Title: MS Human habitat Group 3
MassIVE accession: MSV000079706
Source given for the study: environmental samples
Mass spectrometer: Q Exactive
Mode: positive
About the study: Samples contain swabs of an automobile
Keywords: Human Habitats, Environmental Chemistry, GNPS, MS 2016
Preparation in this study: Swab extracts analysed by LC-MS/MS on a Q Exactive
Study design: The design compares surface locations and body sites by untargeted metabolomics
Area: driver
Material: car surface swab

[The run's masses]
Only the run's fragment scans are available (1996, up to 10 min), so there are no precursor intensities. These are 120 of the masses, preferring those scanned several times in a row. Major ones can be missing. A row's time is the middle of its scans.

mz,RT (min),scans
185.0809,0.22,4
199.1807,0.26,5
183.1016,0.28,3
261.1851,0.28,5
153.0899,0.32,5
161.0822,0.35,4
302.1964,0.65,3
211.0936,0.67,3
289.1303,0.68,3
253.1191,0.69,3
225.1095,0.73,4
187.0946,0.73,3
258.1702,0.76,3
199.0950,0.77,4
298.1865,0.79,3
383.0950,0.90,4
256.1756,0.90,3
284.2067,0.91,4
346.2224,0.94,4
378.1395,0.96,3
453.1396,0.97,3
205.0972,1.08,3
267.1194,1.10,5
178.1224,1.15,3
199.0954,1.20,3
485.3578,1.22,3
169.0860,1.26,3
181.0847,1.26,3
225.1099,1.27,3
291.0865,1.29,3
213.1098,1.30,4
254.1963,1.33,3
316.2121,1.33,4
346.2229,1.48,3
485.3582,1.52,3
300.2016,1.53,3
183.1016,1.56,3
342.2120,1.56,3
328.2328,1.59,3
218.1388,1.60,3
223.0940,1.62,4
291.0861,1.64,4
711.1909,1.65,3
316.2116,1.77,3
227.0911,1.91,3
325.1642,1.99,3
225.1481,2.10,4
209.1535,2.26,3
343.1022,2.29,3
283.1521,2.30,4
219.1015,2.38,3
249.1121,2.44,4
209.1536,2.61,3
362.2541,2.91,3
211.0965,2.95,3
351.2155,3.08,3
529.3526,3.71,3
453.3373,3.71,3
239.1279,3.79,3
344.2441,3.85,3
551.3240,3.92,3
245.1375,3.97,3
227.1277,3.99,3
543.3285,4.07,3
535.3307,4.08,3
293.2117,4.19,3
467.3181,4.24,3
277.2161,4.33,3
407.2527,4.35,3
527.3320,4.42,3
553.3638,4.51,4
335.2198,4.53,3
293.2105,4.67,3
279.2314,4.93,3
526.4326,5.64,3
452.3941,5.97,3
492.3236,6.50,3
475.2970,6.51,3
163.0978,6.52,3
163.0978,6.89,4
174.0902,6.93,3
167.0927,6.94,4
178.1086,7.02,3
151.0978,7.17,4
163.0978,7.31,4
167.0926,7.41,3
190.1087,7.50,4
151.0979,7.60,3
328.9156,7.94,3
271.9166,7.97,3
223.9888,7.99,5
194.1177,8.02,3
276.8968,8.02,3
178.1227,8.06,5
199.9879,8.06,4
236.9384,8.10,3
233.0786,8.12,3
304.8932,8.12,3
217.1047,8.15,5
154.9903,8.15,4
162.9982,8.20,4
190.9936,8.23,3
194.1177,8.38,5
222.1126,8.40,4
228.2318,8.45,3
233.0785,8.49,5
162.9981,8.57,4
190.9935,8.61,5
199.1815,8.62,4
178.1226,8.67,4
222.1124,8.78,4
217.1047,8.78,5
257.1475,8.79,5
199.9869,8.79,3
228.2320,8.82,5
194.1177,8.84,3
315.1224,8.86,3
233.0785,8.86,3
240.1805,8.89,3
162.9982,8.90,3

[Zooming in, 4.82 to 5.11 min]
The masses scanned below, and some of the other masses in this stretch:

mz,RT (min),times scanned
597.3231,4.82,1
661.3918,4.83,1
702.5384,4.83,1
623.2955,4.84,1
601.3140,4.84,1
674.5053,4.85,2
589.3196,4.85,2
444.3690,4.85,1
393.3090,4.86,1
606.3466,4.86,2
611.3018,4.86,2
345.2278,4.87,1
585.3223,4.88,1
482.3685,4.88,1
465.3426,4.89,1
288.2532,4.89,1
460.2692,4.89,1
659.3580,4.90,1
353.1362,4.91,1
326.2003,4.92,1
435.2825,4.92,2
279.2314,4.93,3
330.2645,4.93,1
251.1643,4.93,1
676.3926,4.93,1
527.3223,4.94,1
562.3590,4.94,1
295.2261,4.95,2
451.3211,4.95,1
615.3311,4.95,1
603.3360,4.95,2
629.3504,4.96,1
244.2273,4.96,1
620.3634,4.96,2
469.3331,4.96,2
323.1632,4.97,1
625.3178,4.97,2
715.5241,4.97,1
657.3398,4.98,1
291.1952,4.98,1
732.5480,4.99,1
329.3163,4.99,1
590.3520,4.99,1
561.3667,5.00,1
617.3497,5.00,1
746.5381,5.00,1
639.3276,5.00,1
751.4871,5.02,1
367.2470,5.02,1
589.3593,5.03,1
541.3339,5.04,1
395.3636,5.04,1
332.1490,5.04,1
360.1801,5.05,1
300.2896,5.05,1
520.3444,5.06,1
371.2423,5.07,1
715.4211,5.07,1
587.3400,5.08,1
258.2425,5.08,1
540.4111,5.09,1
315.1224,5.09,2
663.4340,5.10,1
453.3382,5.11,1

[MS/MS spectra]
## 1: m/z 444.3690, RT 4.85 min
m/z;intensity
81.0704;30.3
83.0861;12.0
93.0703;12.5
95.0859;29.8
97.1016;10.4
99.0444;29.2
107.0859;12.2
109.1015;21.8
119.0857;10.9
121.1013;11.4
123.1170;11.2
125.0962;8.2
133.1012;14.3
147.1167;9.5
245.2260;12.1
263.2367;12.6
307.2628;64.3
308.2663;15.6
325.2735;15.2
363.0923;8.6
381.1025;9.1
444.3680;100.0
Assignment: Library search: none. Formula candidates: C25H50NO5+ 0.40. Low-mass fragments fit 147.1167 C11H15+, 123.1170 C9H15+, 121.1013 C9H13+, 119.0857 C9H11+, 109.1015 C8H13+, 107.0859 C8H11+, 99.0444 C5H7O2+, 97.1016 C7H13+, 95.0859 C7H11+, 93.0703 C7H9+, 83.0861 C6H11+, 81.0704 C6H9+.

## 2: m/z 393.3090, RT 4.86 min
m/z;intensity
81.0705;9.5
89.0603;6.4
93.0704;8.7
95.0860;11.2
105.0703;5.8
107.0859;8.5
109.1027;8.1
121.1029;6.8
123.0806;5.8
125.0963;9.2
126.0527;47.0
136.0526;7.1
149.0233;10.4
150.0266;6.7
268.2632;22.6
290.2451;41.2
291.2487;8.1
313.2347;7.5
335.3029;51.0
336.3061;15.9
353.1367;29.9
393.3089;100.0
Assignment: [M+Na]+ of C21H42N2O3; a weak lead is Myristamidopropyl betaine, CCCCCCCCCCCCCC(=O)NCCC[N+](C)(C)CC(=O)[O-] or something close to it. This scan alone may not settle the call.
Peak assignments:
  81.0705: C6H9+
  93.0704: C7H9+
  95.0860: C7H11+
  105.0703: C8H9+
  107.0859: C8H11+
  123.0806: C8H11O+
  126.0527: C4H9NNaO2+
  136.0526: C8H8O2+•
  268.2632: C17H34NO+ (C4H8NNaO2 lost)
  290.2451: C17H33NNaO+ (C4H9NO2 lost)
  335.3029: C19H40N2NaO+ (C2H2O2 lost)
  393.3089: C21H42N2NaO3+ (precursor)

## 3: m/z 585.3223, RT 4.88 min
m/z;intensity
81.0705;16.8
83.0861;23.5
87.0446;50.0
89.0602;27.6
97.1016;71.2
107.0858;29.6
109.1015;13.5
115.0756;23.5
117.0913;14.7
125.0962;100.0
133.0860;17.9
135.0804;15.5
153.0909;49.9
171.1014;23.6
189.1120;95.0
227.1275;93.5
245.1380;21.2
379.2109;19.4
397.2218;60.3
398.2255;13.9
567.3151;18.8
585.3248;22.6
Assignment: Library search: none. Formula: undetermined. Low-mass fragments fit 117.0913 C6H13O2+, 115.0756 C6H11O2+, 109.1015 C8H13+, 107.0858 C8H11+, 97.1016 C7H13+, 89.0602 C4H9O2+, 87.0446 C4H7O2+, 83.0861 C6H11+, 81.0705 C6H9+.

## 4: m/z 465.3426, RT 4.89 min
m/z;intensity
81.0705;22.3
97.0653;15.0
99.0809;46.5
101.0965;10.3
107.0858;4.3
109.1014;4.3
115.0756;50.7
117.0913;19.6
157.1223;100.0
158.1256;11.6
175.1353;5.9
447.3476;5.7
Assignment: C24H49O8+; most likely C24H48O8 as [M+H]+. No structure assigned.
Possible structures for C24H48O8 [M+H]+ (probability):
  C=CCOCC(C)OCC(C)OCC(C)OCC(C)OCC(C)OCC(C)OCC(C)O (in silico) (0.16)
  CCC(C)(C)C(=O)OCC(C)OCC(C)OCC(C)OCC(C)OCC(C)OCC(C)O (0.03)
  something else (0.81)
Peak assignments:
  81.0705: C6H9+
  97.0653: C6H9O+
  99.0809: C6H11O+
  101.0965: C6H13O+
  107.0858: C8H11+
  109.1014: C8H13+
  115.0756: C6H11O2+
  117.0913: C6H13O2+
  157.1223: C9H17O2+

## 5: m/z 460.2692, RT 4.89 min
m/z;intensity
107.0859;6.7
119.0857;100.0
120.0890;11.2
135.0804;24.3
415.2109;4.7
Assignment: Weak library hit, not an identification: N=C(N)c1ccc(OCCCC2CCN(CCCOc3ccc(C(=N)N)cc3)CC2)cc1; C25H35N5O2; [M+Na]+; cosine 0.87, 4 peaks. Formula: undetermined. Low-mass fragments fit 119.0857 C9H11+, 107.0859 C8H11+.

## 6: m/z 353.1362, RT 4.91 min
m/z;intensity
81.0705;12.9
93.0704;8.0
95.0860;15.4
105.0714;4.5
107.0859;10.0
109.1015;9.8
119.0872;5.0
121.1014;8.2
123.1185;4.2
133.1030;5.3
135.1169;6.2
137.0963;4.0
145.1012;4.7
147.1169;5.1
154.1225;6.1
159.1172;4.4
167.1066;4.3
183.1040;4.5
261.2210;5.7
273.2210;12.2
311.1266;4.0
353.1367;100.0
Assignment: Tentative composition C19H22NaO5+.
Peak assignments:
  81.0705: C6H9+
  93.0704: C7H9+
  95.0860: C7H11+
  107.0859: C8H11+
  109.1015: C8H13+
  121.1014: C9H13+
  135.1169: C10H15+
  137.0963: C9H13O+
  145.1012: C11H13+
  147.1169: C11H15+
  159.1172: C12H15+ (C7H7NaO5 lost)
  167.1066: C10H15O2+ (C9H7NaO3 lost)
  311.1266: C17H20NaO4+ (C2H2O lost)
  353.1367: C19H22NaO5+ (precursor)

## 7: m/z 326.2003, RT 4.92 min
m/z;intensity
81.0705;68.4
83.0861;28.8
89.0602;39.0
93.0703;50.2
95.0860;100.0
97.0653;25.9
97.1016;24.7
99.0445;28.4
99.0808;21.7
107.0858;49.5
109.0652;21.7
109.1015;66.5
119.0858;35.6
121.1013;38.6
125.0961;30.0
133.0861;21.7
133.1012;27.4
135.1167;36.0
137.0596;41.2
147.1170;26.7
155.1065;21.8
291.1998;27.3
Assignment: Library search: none. Formula candidates: C14H32NO5S+ 0.36. Low-mass fragments fit 147.1170 C11H15+, 135.1167 C10H15+, 121.1013 C9H13+, 119.0858 C9H11+, 109.1015 C8H13+, 109.0652 C7H9O+, 107.0858 C8H11+, 99.0808 C6H11O+, 99.0445 C5H7O2+, 97.1016 C7H13+, 97.0653 C6H9O+, 95.0860 C7H11+, 93.0703 C7H9+, 89.0602 C4H9O2+, 83.0861 C6H11+, 81.0705 C6H9+.

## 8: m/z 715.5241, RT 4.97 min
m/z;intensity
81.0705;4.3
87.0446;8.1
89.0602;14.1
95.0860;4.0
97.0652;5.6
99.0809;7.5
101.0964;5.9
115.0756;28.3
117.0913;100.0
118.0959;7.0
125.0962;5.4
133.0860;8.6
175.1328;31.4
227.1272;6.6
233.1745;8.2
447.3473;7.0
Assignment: Tentatively PPG (12), CC(O)COC(C)COC(C)COC(C)COC(C)COC(C)COC(C)COC(C)COC(C)COC(C)COC(C)COC(C)CO (C36H74O13, [M+H]+). This scan alone may not settle the call.
Possible structures for C36H74O13 [M+H]+ (probability):
  PPG (12), CC(O)COC(C)COC(C)COC(C)COC(C)COC(C)COC(C)COC(C)COC(C)COC(C)COC(C)COC(C)CO (0.54)
  something else (0.46)
Peak assignments:
  81.0705: C6H9+
  87.0446: C4H7O2+
  89.0602: C4H9O2+
  95.0860: C7H11+
  97.0652: C6H9O+
  99.0809: C6H11O+
  101.0964: C6H13O+
  115.0756: C6H11O2+
  117.0913: C6H13O2+
  175.1328: C9H19O3+
  227.1272: C12H19O4+
  233.1745: C12H25O4+

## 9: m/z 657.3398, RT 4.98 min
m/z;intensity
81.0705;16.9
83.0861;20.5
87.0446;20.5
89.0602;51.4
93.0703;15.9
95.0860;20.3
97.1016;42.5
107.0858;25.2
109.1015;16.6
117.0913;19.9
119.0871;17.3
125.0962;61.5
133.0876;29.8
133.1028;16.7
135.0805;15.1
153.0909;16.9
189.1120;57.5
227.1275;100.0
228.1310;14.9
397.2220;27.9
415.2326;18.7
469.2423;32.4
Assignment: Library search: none. Formula: undetermined. Low-mass fragments fit 117.0913 C6H13O2+, 109.1015 C8H13+, 107.0858 C8H11+, 97.1016 C7H13+, 95.0860 C7H11+, 93.0703 C7H9+, 89.0602 C4H9O2+, 87.0446 C4H7O2+, 83.0861 C6H11+, 81.0705 C6H9+.

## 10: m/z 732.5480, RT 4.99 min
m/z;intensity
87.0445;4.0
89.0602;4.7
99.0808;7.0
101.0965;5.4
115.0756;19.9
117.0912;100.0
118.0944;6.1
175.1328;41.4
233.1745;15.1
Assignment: Comes out with scan 8, and the two masses fit one molecule, C36H74O13, as [M+H]+ there and [M+NH4]+ here. Tentatively PPG (12), CC(O)COC(C)COC(C)COC(C)COC(C)COC(C)COC(C)COC(C)COC(C)COC(C)COC(C)COC(C)CO (C36H74O13, [M+NH4]+). Class: Organooxygen compounds.
Possible structures for C36H74O13 [M+NH4]+ (probability):
  PPG (12), CC(O)COC(C)COC(C)COC(C)COC(C)COC(C)COC(C)COC(C)COC(C)COC(C)COC(C)COC(C)CO (0.70)
  OCCCOCCCOCCCOCCCOCCCOCCCOCCCOCCCOCCCOCCCOCCCOCCCO (0.05)
  something else (0.25)
Peak assignments:
  87.0445: C4H7O2+
  89.0602: C4H9O2+
  99.0808: C6H11O+
  101.0965: C6H13O+
  115.0756: C6H11O2+
  117.0912: C6H13O2+
  175.1328: C9H19O3+
  233.1745: C12H25O4+

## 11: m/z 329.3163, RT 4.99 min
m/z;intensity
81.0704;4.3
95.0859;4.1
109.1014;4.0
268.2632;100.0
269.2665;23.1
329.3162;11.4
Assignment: Likely N,N-dimethyl-3-(tetradecanoylamino)propan-1-amine oxide, CCCCCCCCCCCCCC(=O)NCCC[N+](C)(C)[O-] or a close isomer (C19H40N2O2, [M+H]+). Class: Fatty Acyls.
Peak assignments:
  81.0704: C6H9+
  95.0859: C7H11+
  109.1014: C8H13+
  268.2632: C17H34NO+ (C2H7NO lost)
  329.3162: C19H41N2O2+ (precursor)

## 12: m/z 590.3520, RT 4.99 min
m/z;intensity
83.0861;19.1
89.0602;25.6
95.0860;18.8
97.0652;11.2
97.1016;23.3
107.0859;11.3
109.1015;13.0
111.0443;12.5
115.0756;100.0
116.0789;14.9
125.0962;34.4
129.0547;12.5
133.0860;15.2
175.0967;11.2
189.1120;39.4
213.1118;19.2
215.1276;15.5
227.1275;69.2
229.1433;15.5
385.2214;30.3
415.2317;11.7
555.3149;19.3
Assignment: C29H52NO11+; most likely C29H48O11 as [M+NH4]+. No structure assigned. This scan alone may not settle the call.
Peak assignments:
  83.0861: C6H11+
  89.0602: C4H9O2+
  95.0860: C7H11+
  97.0652: C6H9O+
  97.1016: C7H13+
  107.0859: C8H11+
  109.1015: C8H13+
  111.0443: C6H7O2+
  115.0756: C6H11O2+
  129.0547: C6H9O3+
  175.0967: C8H15O4+
  189.1120: C9H17O4+
  213.1118: C11H17O4+
  215.1276: C11H19O4+
  227.1275: C12H19O4+
  229.1433: C12H21O4+
  385.2214: C20H33O7+
  415.2317: C21H35O8+ (C8H17NO3 lost)
  555.3149: C29H47O10+ (H2O + NH3 lost)

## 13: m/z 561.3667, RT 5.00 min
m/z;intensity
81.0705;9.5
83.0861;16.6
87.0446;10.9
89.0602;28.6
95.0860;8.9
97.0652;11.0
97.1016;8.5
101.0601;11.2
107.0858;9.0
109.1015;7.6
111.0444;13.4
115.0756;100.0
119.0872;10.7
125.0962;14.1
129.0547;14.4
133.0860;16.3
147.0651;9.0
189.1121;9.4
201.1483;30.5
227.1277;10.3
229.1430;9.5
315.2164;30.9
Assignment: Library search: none. Formula candidates: C28H54N2O7P+ 0.26. Low-mass fragments fit 115.0756 C6H11O2+, 111.0444 C6H7O2+, 109.1015 C8H13+, 107.0858 C8H11+, 101.0601 C5H9O2+, 97.1016 C7H13+, 97.0652 C6H9O+, 95.0860 C7H11+, 89.0602 C4H9O2+, 87.0446 C4H7O2+, 83.0861 C6H11+, 81.0705 C6H9+.

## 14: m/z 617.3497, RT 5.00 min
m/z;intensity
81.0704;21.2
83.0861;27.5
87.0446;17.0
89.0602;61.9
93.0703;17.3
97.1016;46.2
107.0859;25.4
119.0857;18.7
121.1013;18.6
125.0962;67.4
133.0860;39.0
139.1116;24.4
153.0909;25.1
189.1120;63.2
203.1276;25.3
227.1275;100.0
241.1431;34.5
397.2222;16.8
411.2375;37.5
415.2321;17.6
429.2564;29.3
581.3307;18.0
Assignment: Tentative composition C31H53O12+.
Peak assignments:
  81.0704: C6H9+
  83.0861: C6H11+
  87.0446: C4H7O2+
  89.0602: C4H9O2+
  93.0703: C7H9+
  97.1016: C7H13+
  107.0859: C8H11+
  119.0857: C9H11+
  121.1013: C9H13+
  139.1116: C9H15O+
  153.0909: C9H13O2+
  189.1120: C9H17O4+
  203.1276: C10H19O4+
  227.1275: C12H19O4+
  241.1431: C13H21O4+
  397.2222: C21H33O7+
  411.2375: C22H35O7+
  415.2321: C21H35O8+
  581.3307: C31H49O10+ (2 H2O lost)

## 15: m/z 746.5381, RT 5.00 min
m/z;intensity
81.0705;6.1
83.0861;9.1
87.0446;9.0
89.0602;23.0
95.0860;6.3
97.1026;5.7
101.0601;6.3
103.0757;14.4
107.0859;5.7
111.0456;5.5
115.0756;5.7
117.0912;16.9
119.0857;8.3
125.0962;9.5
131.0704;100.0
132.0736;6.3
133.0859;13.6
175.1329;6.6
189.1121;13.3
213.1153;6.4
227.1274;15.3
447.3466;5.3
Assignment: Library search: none. Formula candidates: C40H76NO11+ 0.18. Low-mass fragments fit 119.0857 C9H11+, 117.0912 C6H13O2+, 115.0756 C6H11O2+, 107.0859 C8H11+, 103.0757 C5H11O2+, 101.0601 C5H9O2+, 95.0860 C7H11+, 89.0602 C4H9O2+, 87.0446 C4H7O2+, 83.0861 C6H11+, 81.0705 C6H9+.

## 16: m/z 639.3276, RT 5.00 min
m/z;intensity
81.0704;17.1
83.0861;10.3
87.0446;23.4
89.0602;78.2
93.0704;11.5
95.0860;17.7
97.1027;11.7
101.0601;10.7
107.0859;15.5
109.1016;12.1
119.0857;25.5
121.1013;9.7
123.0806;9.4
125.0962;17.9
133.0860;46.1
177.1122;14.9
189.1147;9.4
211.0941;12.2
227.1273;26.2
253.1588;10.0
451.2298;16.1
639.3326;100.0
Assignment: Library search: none. Formula: undetermined. Low-mass fragments fit 121.1013 C9H13+, 119.0857 C9H11+, 109.1016 C8H13+, 107.0859 C8H11+, 101.0601 C5H9O2+, 95.0860 C7H11+, 93.0704 C7H9+, 89.0602 C4H9O2+, 87.0446 C4H7O2+, 83.0861 C6H11+, 81.0704 C6H9+.

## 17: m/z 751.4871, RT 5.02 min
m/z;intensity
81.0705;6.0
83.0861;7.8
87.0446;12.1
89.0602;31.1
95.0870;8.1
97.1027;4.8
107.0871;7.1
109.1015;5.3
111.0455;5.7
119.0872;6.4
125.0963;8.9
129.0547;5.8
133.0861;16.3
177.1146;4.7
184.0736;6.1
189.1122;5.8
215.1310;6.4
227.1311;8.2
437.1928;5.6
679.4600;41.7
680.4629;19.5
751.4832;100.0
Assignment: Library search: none. Formula: undetermined. Low-mass fragments fit 109.1015 C8H13+, 89.0602 C4H9O2+, 87.0446 C4H7O2+, 83.0861 C6H11+, 81.0705 C6H9+.

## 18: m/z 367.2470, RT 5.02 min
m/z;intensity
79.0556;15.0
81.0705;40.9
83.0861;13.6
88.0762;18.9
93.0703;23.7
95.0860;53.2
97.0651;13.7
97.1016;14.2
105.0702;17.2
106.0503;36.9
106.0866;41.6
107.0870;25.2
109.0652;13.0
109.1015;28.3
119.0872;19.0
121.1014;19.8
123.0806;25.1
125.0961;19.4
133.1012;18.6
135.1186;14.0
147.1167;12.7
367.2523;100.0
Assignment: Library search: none. Formula: undetermined. Low-mass fragments fit 147.1167 C11H15+, 121.1014 C9H13+, 109.1015 C8H13+, 109.0652 C7H9O+, 106.0866 C4H12NO2+, 106.0503 C3H8NO3+, 105.0702 C8H9+, 97.1016 C7H13+, 97.0651 C6H9O+, 95.0860 C7H11+, 93.0703 C7H9+, 88.0762 C4H10NO+, 83.0861 C6H11+, 81.0705 C6H9+.

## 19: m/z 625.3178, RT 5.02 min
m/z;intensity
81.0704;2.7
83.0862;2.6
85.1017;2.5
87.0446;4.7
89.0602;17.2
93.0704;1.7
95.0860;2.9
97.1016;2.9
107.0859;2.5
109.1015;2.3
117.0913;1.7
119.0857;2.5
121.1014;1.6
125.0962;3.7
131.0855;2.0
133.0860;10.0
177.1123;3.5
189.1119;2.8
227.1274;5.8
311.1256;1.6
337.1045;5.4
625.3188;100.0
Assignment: C30H50NaO12+; most likely C30H50O12 as [M+Na]+. No structure assigned. This ion alone may not settle the call.
Peak assignments:
  81.0704: C6H9+
  83.0862: C6H11+
  85.1017: C6H13+
  87.0446: C4H7O2+
  89.0602: C4H9O2+
  93.0704: C7H9+
  95.0860: C7H11+
  97.1016: C7H13+
  107.0859: C8H11+
  109.1015: C8H13+
  117.0913: C6H13O2+
  119.0857: C9H11+
  121.1014: C9H13+
  131.0855: C10H11+
  177.1123: C8H17O4+
  189.1119: C9H17O4+
  227.1274: C12H19O4+
  625.3188: C30H50NaO12+ (precursor)

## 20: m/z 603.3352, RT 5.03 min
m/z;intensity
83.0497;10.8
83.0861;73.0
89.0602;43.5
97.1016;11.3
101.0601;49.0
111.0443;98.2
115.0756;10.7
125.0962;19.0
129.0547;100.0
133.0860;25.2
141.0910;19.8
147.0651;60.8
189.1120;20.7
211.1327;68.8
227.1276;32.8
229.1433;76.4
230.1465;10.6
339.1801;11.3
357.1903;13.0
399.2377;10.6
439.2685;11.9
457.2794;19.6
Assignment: Comes out with scan 19, and the two masses fit one molecule, C30H50O12, as [M+Na]+ there and [M+H]+ here. The ion is then C30H51O12+.
Peak assignments:
  83.0497: C5H7O+
  83.0861: C6H11+
  89.0602: C4H9O2+
  97.1016: C7H13+
  101.0601: C5H9O2+
  111.0443: C6H7O2+
  115.0756: C6H11O2+
  129.0547: C6H9O3+
  141.0910: C8H13O2+
  147.0651: C6H11O4+
  189.1120: C9H17O4+
  211.1327: C12H19O3+
  227.1276: C12H19O4+
  229.1433: C12H21O4+
  339.1801: C18H27O6+
  357.1903: C18H29O7+
  399.2377: C21H35O7+
  439.2685: C24H39O7+ (C6H12O5 lost)
  457.2794: C24H41O8+ (C6H10O4 lost)

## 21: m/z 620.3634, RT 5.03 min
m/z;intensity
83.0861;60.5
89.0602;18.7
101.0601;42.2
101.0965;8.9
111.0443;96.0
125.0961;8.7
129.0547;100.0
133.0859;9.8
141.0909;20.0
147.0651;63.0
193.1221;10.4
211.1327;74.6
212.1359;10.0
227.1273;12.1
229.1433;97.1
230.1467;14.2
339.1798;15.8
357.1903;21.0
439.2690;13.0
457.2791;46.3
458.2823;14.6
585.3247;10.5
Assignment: Elutes with scan 19, and together they fit one molecule, C30H50O12, as [M+Na]+ there and [M+NH4]+ here. The ion is then C30H54NO12+.
Possible structures for C30H50O12 [M+NH4]+ (probability):
  O=C(O)CCCCC(=O)OCCCCCCOC(=O)CCCCC(=O)OCCCCCCOC(=O)CCCCC(=O)O (in silico) (0.21)
  something else (0.79)
Peak assignments:
  83.0861: C6H11+
  89.0602: C4H9O2+
  101.0601: C5H9O2+
  101.0965: C6H13O+
  111.0443: C6H7O2+
  129.0547: C6H9O3+
  141.0909: C8H13O2+
  147.0651: C6H11O4+
  193.1221: C12H17O2+
  211.1327: C12H19O3+
  227.1273: C12H19O4+
  229.1433: C12H21O4+
  339.1798: C18H27O6+
  357.1903: C18H29O7+
  439.2690: C24H39O7+ (C6H15NO5 lost)
  457.2791: C24H41O8+ (C6H13NO4 lost)
  585.3247: C30H49O11+ (H2O + NH3 lost)

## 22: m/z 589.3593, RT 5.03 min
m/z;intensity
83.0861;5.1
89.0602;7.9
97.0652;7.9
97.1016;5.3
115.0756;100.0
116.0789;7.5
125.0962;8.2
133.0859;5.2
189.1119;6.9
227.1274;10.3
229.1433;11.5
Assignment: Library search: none. Formula candidates: C30H53O11+ 0.53. The first would be C30H52O11 as [M+H]+. If C30H53O11+: fragment formulas: 229.1433 C12H21O4+, 227.1274 C12H19O4+, 189.1119 C9H17O4+, 115.0756 C6H11O2+, 97.1016 C7H13+, 97.0652 C6H9O+, 89.0602 C4H9O2+, 83.0861 C6H11+.

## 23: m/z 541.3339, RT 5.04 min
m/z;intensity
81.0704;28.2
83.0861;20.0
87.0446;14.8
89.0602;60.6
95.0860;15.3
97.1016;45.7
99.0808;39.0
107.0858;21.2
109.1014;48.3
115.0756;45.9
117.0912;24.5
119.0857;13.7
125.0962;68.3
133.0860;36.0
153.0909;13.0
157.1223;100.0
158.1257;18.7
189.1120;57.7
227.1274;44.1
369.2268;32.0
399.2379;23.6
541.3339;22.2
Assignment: Tentative composition C27H50NaO9+. The call may need more than this one scan.
Possible structures for C27H50O9 [M+Na]+ (probability):
  CCCCCCCCC(CC(=O)O)OC(=O)CC(CCCCCCC)OC1OC(C)C(O)C(O)C1O (in silico) (0.08)
  CCCCCCCC(CC(=O)OC)OC(=O)CC(CCCCCCC)OC1OC(C)C(O)C(O)C1O (in silico) (0.03)
  something else (0.89)
Peak assignments:
  81.0704: C6H9+
  83.0861: C6H11+
  87.0446: C4H7O2+
  89.0602: C4H9O2+
  95.0860: C7H11+
  97.1016: C7H13+
  99.0808: C6H11O+
  107.0858: C8H11+
  109.1014: C8H13+
  115.0756: C6H11O2+
  117.0912: C6H13O2+
  119.0857: C9H11+
  153.0909: C9H13O2+
  157.1223: C9H17O2+
  189.1120: C9H17O4+
  227.1274: C12H19O4+
  541.3339: C27H50NaO9+ (precursor)

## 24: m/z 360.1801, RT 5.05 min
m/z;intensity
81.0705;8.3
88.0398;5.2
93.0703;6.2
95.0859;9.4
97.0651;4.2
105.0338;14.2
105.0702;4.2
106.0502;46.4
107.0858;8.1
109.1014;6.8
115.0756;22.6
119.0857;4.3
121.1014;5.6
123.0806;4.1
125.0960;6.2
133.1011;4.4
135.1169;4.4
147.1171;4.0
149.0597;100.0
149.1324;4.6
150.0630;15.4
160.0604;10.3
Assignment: Ion formula C20H26NO5+; adduct and structure open. This scan alone may not settle the call.
Peak assignments:
  81.0705: C6H9+
  93.0703: C7H9+
  95.0859: C7H11+
  97.0651: C6H9O+
  105.0338: C7H5O+
  105.0702: C8H9+
  107.0858: C8H11+
  109.1014: C8H13+
  115.0756: C6H11O2+
  119.0857: C9H11+
  121.1014: C9H13+
  123.0806: C8H11O+
  135.1169: C10H15+
  147.1171: C11H15+
  149.0597: C9H9O2+
  149.1324: C11H17+
  160.0604: C6H10NO4+

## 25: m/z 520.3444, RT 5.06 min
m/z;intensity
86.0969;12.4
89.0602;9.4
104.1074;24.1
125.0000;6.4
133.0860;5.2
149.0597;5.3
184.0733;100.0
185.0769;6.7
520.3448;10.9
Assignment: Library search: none. Formula: undetermined. Low-mass fragments fit 104.1074 C5H14NO+, 89.0602 C4H9O2+, 86.0969 C5H12N+.

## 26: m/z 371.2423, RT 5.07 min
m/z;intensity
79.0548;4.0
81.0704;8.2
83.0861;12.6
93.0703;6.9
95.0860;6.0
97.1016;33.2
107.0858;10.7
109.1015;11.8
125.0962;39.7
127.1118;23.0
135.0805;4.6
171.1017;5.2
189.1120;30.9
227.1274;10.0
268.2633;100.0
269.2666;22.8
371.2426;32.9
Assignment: C20H35O6+; most likely C20H34O6 as [M+H]+. No structure assigned.
Peak assignments:
  79.0548: C6H7+
  81.0704: C6H9+
  83.0861: C6H11+
  93.0703: C7H9+
  95.0860: C7H11+
  97.1016: C7H13+
  107.0858: C8H11+
  109.1015: C8H13+
  127.1118: C8H15O+
  135.0805: C9H11O+
  171.1017: C9H15O3+
  189.1120: C9H17O4+ (C11H18O2 lost)
  227.1274: C12H19O4+ (C8H16O2 lost)
  371.2426: C20H35O6+ (precursor)

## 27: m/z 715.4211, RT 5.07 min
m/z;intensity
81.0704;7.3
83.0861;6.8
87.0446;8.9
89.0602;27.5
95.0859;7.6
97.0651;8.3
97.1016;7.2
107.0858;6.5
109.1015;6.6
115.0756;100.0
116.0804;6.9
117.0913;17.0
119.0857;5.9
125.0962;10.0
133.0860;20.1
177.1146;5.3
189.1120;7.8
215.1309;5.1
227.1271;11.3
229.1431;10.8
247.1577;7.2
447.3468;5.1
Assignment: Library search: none. Formula candidates: C32H63N2O15+ 0.09. Low-mass fragments fit 119.0857 C9H11+, 117.0913 C6H13O2+, 115.0756 C6H11O2+, 109.1015 C8H13+, 107.0858 C8H11+, 97.1016 C7H13+, 97.0651 C6H9O+, 95.0859 C7H11+, 89.0602 C4H9O2+, 87.0446 C4H7O2+, 83.0861 C6H11+, 81.0704 C6H9+.

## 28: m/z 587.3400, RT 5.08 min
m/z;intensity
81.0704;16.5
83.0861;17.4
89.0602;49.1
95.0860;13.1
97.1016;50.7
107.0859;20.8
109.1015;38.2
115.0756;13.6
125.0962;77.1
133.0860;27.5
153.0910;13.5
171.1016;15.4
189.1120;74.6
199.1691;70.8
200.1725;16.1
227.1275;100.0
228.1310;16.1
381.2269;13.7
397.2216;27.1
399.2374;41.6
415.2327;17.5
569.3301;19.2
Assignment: Tentative composition C30H51O11+.
Peak assignments:
  81.0704: C6H9+
  83.0861: C6H11+
  89.0602: C4H9O2+
  95.0860: C7H11+
  97.1016: C7H13+
  107.0859: C8H11+
  109.1015: C8H13+
  115.0756: C6H11O2+
  153.0910: C9H13O2+
  171.1016: C9H15O3+
  189.1120: C9H17O4+
  199.1691: C12H23O2+
  227.1275: C12H19O4+
  381.2269: C21H33O6+
  397.2216: C21H33O7+ (C9H18O4 lost)
  399.2374: C21H35O7+ (C9H16O4 lost)
  415.2327: C21H35O8+ (C9H16O3 lost)
  569.3301: C30H49O10+ (H2O lost)

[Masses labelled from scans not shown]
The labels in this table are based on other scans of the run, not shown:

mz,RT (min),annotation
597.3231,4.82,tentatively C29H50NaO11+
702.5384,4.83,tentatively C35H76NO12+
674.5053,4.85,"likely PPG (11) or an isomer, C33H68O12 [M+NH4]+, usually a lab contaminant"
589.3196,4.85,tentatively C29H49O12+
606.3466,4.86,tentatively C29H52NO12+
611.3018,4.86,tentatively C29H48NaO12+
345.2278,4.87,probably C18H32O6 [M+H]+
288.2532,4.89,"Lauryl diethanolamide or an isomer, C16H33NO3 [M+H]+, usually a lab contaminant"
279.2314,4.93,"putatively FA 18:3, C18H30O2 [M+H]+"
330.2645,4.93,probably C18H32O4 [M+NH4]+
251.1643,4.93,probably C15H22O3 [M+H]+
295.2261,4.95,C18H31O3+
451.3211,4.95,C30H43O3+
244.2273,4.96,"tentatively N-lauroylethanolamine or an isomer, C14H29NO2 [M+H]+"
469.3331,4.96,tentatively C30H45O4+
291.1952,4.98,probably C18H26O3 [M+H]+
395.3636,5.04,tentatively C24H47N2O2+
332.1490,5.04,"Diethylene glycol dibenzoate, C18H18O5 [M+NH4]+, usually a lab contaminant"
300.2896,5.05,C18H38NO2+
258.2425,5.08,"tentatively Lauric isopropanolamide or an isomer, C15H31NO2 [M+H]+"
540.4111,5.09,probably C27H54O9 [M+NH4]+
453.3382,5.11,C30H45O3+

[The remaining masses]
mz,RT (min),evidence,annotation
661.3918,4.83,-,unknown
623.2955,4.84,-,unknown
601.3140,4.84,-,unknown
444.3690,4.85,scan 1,unknown
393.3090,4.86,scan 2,"tentatively Myristamidopropyl betaine or an isomer, C21H42N2O3 [M+Na]+, usually a lab contaminant"
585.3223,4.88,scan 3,unknown
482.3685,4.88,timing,probably [M+NH4]+ of the molecule that gives 465.3426 (C24H48O8)
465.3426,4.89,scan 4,probably C24H48O8 [M+H]+
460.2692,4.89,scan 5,unknown
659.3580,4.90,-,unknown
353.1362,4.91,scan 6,tentatively C19H22NaO5+
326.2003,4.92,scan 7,unknown
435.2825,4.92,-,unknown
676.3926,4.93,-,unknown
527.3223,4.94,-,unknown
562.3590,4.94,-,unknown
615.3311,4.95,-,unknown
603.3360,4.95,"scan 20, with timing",probably [M+H]+ of the molecule that gives 620.3634 (C30H50O12)
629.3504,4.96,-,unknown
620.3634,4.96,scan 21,probably C30H50O12 [M+NH4]+
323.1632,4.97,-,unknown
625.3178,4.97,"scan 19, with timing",probably [M+Na]+ of the molecule that gives 620.3634 (C30H50O12)
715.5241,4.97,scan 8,"tentatively PPG (12), C36H74O13 [M+H]+, usually a lab contaminant"
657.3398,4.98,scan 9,unknown
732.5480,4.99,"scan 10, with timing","probably [M+NH4]+ of the molecule that gives 715.5241 (tentatively PPG (12)), usually a lab contaminant"
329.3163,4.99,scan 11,"likely N,N-dimethyl-3-(tetradecanoylamino)propan-1-amine oxide or an isomer, C19H40N2O2 [M+H]+, usually a lab contaminant"
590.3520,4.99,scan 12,probably C29H48O11 [M+NH4]+
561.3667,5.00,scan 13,unknown
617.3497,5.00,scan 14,tentatively C31H53O12+
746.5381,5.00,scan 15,unknown
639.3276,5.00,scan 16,unknown
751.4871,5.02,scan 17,unknown
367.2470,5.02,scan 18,unknown
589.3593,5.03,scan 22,unknown
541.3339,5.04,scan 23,tentatively C27H50NaO9+
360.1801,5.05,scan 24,probably C20H26NO5+
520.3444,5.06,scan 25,unknown
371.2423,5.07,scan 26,probably C20H34O6 [M+H]+
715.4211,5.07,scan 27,unknown
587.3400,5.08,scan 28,tentatively C30H51O11+
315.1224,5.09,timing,"probably [M+H]+ of the molecule that gives 332.1490 (Diethylene glycol dibenzoate), usually a lab contaminant"
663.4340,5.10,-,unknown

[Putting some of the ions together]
- At 4.89 min, 2 masses probably come from one molecule, C24H48O8: 465.3426 [M+H]+ and 482.3685 [M+NH4]+.
- At 4.96 min, 3 masses probably come from one molecule, C30H50O12: 620.3634 [M+NH4]+, 603.3360 [M+H]+ and 625.3178 [M+Na]+.
- At 4.97 min, 2 masses probably come from one molecule, tentatively PPG (12) (C36H74O13), usually a lab contaminant: 715.5241 [M+H]+ and 732.5480 [M+NH4]+.
- At 5.04 min, 2 masses probably come from one molecule, Diethylene glycol dibenzoate (C18H18O5), usually a lab contaminant: 332.1490 [M+NH4]+ and 315.1224 [M+H]+.